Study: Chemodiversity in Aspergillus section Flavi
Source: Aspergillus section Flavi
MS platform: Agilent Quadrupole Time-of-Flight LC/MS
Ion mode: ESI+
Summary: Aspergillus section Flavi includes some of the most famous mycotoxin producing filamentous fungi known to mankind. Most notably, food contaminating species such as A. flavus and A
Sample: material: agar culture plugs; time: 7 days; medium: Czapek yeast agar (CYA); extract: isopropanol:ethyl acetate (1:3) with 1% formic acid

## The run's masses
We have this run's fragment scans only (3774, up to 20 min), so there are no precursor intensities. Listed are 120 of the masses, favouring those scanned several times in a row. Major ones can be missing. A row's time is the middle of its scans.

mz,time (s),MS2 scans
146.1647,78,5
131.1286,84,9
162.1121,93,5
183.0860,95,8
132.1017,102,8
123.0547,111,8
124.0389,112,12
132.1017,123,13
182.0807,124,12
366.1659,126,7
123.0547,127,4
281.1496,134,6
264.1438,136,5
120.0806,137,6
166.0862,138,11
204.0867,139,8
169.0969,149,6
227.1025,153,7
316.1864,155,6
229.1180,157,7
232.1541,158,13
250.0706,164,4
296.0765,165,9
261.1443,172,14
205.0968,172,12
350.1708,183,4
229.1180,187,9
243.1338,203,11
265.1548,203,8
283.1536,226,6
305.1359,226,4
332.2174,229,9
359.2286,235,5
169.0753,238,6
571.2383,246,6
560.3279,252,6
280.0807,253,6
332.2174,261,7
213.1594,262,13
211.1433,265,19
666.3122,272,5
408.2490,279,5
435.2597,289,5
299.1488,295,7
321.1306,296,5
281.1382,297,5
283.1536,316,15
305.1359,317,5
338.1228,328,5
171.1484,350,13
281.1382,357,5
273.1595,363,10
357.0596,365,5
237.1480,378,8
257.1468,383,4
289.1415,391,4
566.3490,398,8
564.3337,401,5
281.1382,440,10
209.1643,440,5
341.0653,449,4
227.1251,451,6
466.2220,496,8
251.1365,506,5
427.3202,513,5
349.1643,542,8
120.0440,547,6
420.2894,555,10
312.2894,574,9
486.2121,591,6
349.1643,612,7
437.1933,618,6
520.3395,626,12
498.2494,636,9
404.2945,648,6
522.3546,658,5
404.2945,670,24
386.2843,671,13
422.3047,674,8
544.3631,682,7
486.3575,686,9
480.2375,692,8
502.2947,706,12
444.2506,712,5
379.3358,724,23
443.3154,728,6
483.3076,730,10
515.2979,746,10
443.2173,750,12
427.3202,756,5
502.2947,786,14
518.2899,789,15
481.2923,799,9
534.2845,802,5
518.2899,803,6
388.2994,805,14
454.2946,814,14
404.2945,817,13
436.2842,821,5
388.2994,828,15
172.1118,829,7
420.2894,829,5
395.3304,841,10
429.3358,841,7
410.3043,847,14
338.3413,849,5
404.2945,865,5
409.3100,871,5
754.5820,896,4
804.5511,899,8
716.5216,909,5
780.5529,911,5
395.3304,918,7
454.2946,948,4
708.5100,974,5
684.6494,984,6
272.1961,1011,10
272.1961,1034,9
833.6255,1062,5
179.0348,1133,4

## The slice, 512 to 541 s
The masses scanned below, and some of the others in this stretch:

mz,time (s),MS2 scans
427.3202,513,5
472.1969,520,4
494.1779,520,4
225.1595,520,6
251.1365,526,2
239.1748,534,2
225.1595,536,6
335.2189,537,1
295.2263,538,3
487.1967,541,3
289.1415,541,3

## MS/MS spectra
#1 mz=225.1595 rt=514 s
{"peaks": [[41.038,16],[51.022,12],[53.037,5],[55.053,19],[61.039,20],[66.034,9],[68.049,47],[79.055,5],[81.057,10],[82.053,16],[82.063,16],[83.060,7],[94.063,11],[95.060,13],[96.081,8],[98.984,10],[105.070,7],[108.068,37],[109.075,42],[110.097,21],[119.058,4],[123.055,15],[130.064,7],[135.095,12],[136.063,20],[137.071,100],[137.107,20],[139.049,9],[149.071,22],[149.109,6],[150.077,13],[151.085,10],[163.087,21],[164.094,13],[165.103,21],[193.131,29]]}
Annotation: Ion C12H21N2O2+, likely [M+H]+ of C12H20N2O2; structure open. Confidence 0.82.
Candidates for C12H20N2O2 [M+H]+, with the chance of each: Aspergillic acid, CCC(C)c1cnc(CC(C)C)c(=O)n1O 0.50; 3,6-di(butan-2-yl)-1-hydroxypyrazin-2-one, CCC(C)c1ncc(C(C)CC)n(O)c1=O 0.09; none of these 0.41

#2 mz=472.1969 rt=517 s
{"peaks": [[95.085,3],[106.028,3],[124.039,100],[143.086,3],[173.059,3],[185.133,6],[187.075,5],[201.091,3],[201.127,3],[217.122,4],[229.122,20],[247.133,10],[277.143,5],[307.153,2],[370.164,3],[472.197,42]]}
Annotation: [M+H]+ of C25H29NO8; best candidate, uncertain: CC(=O)OCC1(C)CCCC2(COC(C)=O)C3=C(CC(OC(=O)c4cccnc4)C12)C(=O)OC3. Confidence 0.64.
Candidates for C25H29NO8 [M+H]+, with the chance of each: CC(=O)OCC1(C)CCCC2(COC(C)=O)C3=C(CC(OC(=O)c4cccnc4)C12)C(=O)OC3 0.64; none of these 0.36

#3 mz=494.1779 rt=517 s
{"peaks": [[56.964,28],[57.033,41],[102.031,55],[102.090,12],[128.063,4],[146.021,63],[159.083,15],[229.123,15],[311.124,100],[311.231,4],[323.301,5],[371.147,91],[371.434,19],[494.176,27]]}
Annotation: Comes out with scan 2, and the two masses fit one molecule, C25H29NO8, as [M+H]+ there and [M+Na]+ here. [M+Na]+ of C25H29NO8; best candidate, uncertain: CC(=O)OCC1(C)CCCC2(COC(C)=O)C3=C(CC(OC(=O)c4cccnc4)C12)C(=O)OC3. Another ion of the same compound would help confirm this. Confidence 0.59.

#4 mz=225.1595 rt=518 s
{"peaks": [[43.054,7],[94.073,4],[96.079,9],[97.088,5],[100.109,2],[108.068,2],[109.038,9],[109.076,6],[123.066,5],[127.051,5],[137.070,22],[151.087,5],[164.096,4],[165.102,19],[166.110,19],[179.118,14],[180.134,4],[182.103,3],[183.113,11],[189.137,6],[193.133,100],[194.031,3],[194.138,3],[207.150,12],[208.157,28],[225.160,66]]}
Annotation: Ion formula C12H21N2O2+; adduct and structure open. Confidence 1.00. Likely class: Diazines.

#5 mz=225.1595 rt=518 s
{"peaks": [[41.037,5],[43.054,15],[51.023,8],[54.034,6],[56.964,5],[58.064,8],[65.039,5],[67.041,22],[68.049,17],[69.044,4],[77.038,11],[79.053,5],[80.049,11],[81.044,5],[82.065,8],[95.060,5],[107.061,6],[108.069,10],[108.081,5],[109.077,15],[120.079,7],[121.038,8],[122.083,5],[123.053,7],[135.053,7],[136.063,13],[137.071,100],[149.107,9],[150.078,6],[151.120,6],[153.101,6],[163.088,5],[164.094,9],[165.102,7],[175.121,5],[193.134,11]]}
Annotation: Ion C12H21N2O2+, likely [M+H]+ of C12H20N2O2; structure open. Confidence 0.81.
Candidates for C12H20N2O2 [M+H]+, with the chance of each: Aspergillic acid, CCC(C)c1cnc(CC(C)C)c(=O)n1O 0.50; 3,6-di(butan-2-yl)-1-hydroxypyrazin-2-one, CCC(C)c1ncc(C(C)CC)n(O)c1=O 0.09; none of these 0.41

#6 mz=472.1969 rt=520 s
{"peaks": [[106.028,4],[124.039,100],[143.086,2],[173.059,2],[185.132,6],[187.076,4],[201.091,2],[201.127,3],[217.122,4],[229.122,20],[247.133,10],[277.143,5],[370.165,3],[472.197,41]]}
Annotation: [M+H]+ of C25H29NO8; best candidate, uncertain: CC(=O)OCC1(C)CCCC2(COC(C)=O)C3=C(CC(OC(=O)c4cccnc4)C12)C(=O)OC3. Confidence 0.64.
Candidates for C25H29NO8 [M+H]+, with the chance of each: CC(=O)OCC1(C)CCCC2(COC(C)=O)C3=C(CC(OC(=O)c4cccnc4)C12)C(=O)OC3 0.64; none of these 0.36

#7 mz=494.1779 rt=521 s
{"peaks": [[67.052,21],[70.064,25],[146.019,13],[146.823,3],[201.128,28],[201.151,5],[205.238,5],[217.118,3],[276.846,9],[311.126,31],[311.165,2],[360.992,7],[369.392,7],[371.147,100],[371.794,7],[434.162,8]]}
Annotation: Appears at about the same time as scan 2, and together they fit one molecule, C25H29NO8, as [M+H]+ there and [M+Na]+ here. So this ion is probably C25H29NNaO8+.
Candidates for C25H29NO8 [M+Na]+, with the chance of each: CC(=O)OCC1(C)CCCC2(COC(C)=O)C3=C(CC(OC(=O)c4cccnc4)C12)C(=O)OC3 0.34; none of these 0.66

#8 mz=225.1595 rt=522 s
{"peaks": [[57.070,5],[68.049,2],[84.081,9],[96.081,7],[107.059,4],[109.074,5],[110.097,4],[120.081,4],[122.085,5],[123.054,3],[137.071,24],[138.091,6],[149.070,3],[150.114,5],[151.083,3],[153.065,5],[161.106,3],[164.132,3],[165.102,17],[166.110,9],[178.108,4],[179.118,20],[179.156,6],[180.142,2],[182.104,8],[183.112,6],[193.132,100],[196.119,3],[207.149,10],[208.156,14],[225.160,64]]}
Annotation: Ion formula C12H21N2O2+; adduct and structure open. Confidence 1.00. Likely class: Diazines.

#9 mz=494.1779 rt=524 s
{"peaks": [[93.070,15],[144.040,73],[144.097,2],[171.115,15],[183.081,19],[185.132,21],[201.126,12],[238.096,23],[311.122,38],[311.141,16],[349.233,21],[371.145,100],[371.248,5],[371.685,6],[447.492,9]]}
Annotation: Comes out with scan 2, and together they fit one molecule, C25H29NO8, as [M+H]+ there and [M+Na]+ here. [M+Na]+ of C25H29NO8; best candidate, uncertain: CC(=O)OCC1(C)CCCC2(COC(C)=O)C3=C(CC(OC(=O)c4cccnc4)C12)C(=O)OC3. Another ion of the same compound would help confirm this. Confidence 0.59.

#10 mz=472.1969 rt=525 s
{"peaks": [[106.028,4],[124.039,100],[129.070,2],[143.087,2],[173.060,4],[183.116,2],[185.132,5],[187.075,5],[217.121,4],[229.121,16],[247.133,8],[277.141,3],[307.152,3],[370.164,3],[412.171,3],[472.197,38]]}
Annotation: [M+H]+ of C25H29NO8; best candidate, uncertain: CC(=O)OCC1(C)CCCC2(COC(C)=O)C3=C(CC(OC(=O)c4cccnc4)C12)C(=O)OC3. Confidence 0.64.
Candidates for C25H29NO8 [M+H]+, with the chance of each: CC(=O)OCC1(C)CCCC2(COC(C)=O)C3=C(CC(OC(=O)c4cccnc4)C12)C(=O)OC3 0.64; none of these 0.36

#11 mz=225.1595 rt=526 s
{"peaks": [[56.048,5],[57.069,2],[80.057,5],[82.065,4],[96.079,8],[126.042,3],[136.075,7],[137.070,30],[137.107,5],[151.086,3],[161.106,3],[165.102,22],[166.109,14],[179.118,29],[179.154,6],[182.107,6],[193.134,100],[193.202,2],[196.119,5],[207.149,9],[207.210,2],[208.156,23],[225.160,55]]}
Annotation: Ion formula C12H21N2O2+; adduct and structure open. Confidence 1.00.

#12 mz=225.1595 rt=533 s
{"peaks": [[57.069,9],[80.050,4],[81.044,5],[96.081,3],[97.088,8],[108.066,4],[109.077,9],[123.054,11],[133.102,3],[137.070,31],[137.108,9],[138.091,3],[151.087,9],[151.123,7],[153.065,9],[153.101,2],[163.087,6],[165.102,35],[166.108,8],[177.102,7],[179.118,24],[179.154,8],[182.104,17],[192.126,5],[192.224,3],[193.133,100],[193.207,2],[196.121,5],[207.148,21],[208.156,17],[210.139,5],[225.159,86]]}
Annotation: Ion formula C12H21N2O2+; adduct and structure open. Confidence 1.00.

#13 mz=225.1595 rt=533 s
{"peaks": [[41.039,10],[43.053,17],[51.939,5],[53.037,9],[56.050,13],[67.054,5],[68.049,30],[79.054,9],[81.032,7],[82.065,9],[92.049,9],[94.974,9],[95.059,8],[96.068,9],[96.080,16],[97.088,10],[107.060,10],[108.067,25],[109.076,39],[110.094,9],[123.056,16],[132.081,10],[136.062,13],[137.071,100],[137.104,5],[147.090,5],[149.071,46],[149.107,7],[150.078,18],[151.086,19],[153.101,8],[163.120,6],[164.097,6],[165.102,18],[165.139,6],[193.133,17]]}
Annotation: Ion C12H21N2O2+, likely [M+H]+ of C12H20N2O2; structure open. Confidence 0.81.
Candidates for C12H20N2O2 [M+H]+, with the chance of each: Aspergillic acid, CCC(C)c1cnc(CC(C)C)c(=O)n1O 0.50; 3,6-di(butan-2-yl)-1-hydroxypyrazin-2-one, CCC(C)c1ncc(C(C)CC)n(O)c1=O 0.09; none of these 0.41

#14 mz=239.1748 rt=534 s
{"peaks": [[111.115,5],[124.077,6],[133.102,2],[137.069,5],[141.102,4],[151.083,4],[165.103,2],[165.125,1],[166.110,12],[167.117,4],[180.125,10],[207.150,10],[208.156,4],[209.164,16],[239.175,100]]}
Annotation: Ion formula probably C13H23N2O2+. Confidence 0.79.

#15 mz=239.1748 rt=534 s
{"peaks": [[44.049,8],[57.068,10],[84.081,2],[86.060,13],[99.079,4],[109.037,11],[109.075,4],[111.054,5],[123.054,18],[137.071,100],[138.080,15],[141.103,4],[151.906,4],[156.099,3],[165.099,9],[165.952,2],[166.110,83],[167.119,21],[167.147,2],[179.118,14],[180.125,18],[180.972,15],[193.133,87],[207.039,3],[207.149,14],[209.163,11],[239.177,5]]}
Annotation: Ion C13H23N2O2+, likely [M+H]+ of C13H22N2O2; structure open. Confidence 0.79.

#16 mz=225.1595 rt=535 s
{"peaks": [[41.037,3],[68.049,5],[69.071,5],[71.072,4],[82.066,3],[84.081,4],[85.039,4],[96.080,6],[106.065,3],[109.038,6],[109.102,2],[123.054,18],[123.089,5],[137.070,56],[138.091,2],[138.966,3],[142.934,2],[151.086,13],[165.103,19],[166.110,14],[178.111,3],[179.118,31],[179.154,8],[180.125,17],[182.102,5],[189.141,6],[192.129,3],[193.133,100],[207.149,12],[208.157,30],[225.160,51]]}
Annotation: Ion formula C12H21N2O2+; adduct and structure open. Confidence 1.00.

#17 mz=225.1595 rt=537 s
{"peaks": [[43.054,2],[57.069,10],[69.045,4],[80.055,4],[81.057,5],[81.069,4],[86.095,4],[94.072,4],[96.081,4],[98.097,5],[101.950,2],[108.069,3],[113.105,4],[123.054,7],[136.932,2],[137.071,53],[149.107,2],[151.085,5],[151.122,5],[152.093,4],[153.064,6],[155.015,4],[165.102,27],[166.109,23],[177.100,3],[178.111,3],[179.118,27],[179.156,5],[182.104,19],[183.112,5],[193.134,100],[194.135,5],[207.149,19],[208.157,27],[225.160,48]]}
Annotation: Ion formula C12H21N2O2+; adduct and structure open. Confidence 1.00.

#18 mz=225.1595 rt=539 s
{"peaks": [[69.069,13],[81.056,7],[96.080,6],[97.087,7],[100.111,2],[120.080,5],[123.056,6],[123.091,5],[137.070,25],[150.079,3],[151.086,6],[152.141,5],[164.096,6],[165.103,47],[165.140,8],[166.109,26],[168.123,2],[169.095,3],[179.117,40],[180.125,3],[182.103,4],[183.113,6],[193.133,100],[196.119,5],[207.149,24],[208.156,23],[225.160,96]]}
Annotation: Ion formula C12H21N2O2+; adduct and structure open. Confidence 1.00. Likely class: Diazines.

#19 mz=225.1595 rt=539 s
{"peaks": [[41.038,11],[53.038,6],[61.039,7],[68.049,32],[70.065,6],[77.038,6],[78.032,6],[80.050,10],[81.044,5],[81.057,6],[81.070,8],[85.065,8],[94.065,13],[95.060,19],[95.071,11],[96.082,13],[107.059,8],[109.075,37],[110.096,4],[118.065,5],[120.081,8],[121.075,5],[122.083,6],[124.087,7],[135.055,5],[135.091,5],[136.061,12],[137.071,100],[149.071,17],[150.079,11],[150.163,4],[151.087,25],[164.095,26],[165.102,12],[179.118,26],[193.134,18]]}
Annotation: Ion C12H21N2O2+, likely [M+H]+ of C12H20N2O2; structure open. Confidence 0.81.
Candidates for C12H20N2O2 [M+H]+, with the chance of each: Aspergillic acid, CCC(C)c1cnc(CC(C)C)c(=O)n1O 0.50; 3,6-di(butan-2-yl)-1-hydroxypyrazin-2-one, CCC(C)c1ncc(C(C)CC)n(O)c1=O 0.09; none of these 0.41

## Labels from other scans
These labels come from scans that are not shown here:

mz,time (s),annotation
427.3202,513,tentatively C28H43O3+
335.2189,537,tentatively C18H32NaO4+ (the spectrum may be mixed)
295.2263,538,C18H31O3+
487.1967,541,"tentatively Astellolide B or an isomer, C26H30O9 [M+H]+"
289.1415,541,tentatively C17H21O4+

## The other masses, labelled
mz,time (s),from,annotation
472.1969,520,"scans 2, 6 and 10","tentatively CC(=O)OCC1(C)CCCC2(COC(C)=O)C3=C(CC(OC(=O)c4cccnc4)C12)C(=O)OC3, C25H29NO8 [M+H]+"
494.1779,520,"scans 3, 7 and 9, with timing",probably [M+Na]+ of the molecule that gives 472.1969 (C25H29NO8)
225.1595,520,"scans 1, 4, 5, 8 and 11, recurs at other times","probably C12H20N2O2 [M+H]+ (perhaps background, or a peak's tail)"
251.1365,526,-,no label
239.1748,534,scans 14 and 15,probably C13H22N2O2 [M+H]+
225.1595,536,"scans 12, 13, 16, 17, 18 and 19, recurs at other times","probably C12H20N2O2 [M+H]+ (perhaps background, or a peak's tail)"

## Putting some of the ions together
- At 520 s, 2 masses probably come from one molecule, tentatively CC(=O)OCC1(C)CCCC2(COC(C)=O)C3=C(CC(OC(=O)c4cccnc4)C12)C(=O)OC3 (C25H29NO8): 472.1969 [M+H]+ and 494.1779 [M+Na]+.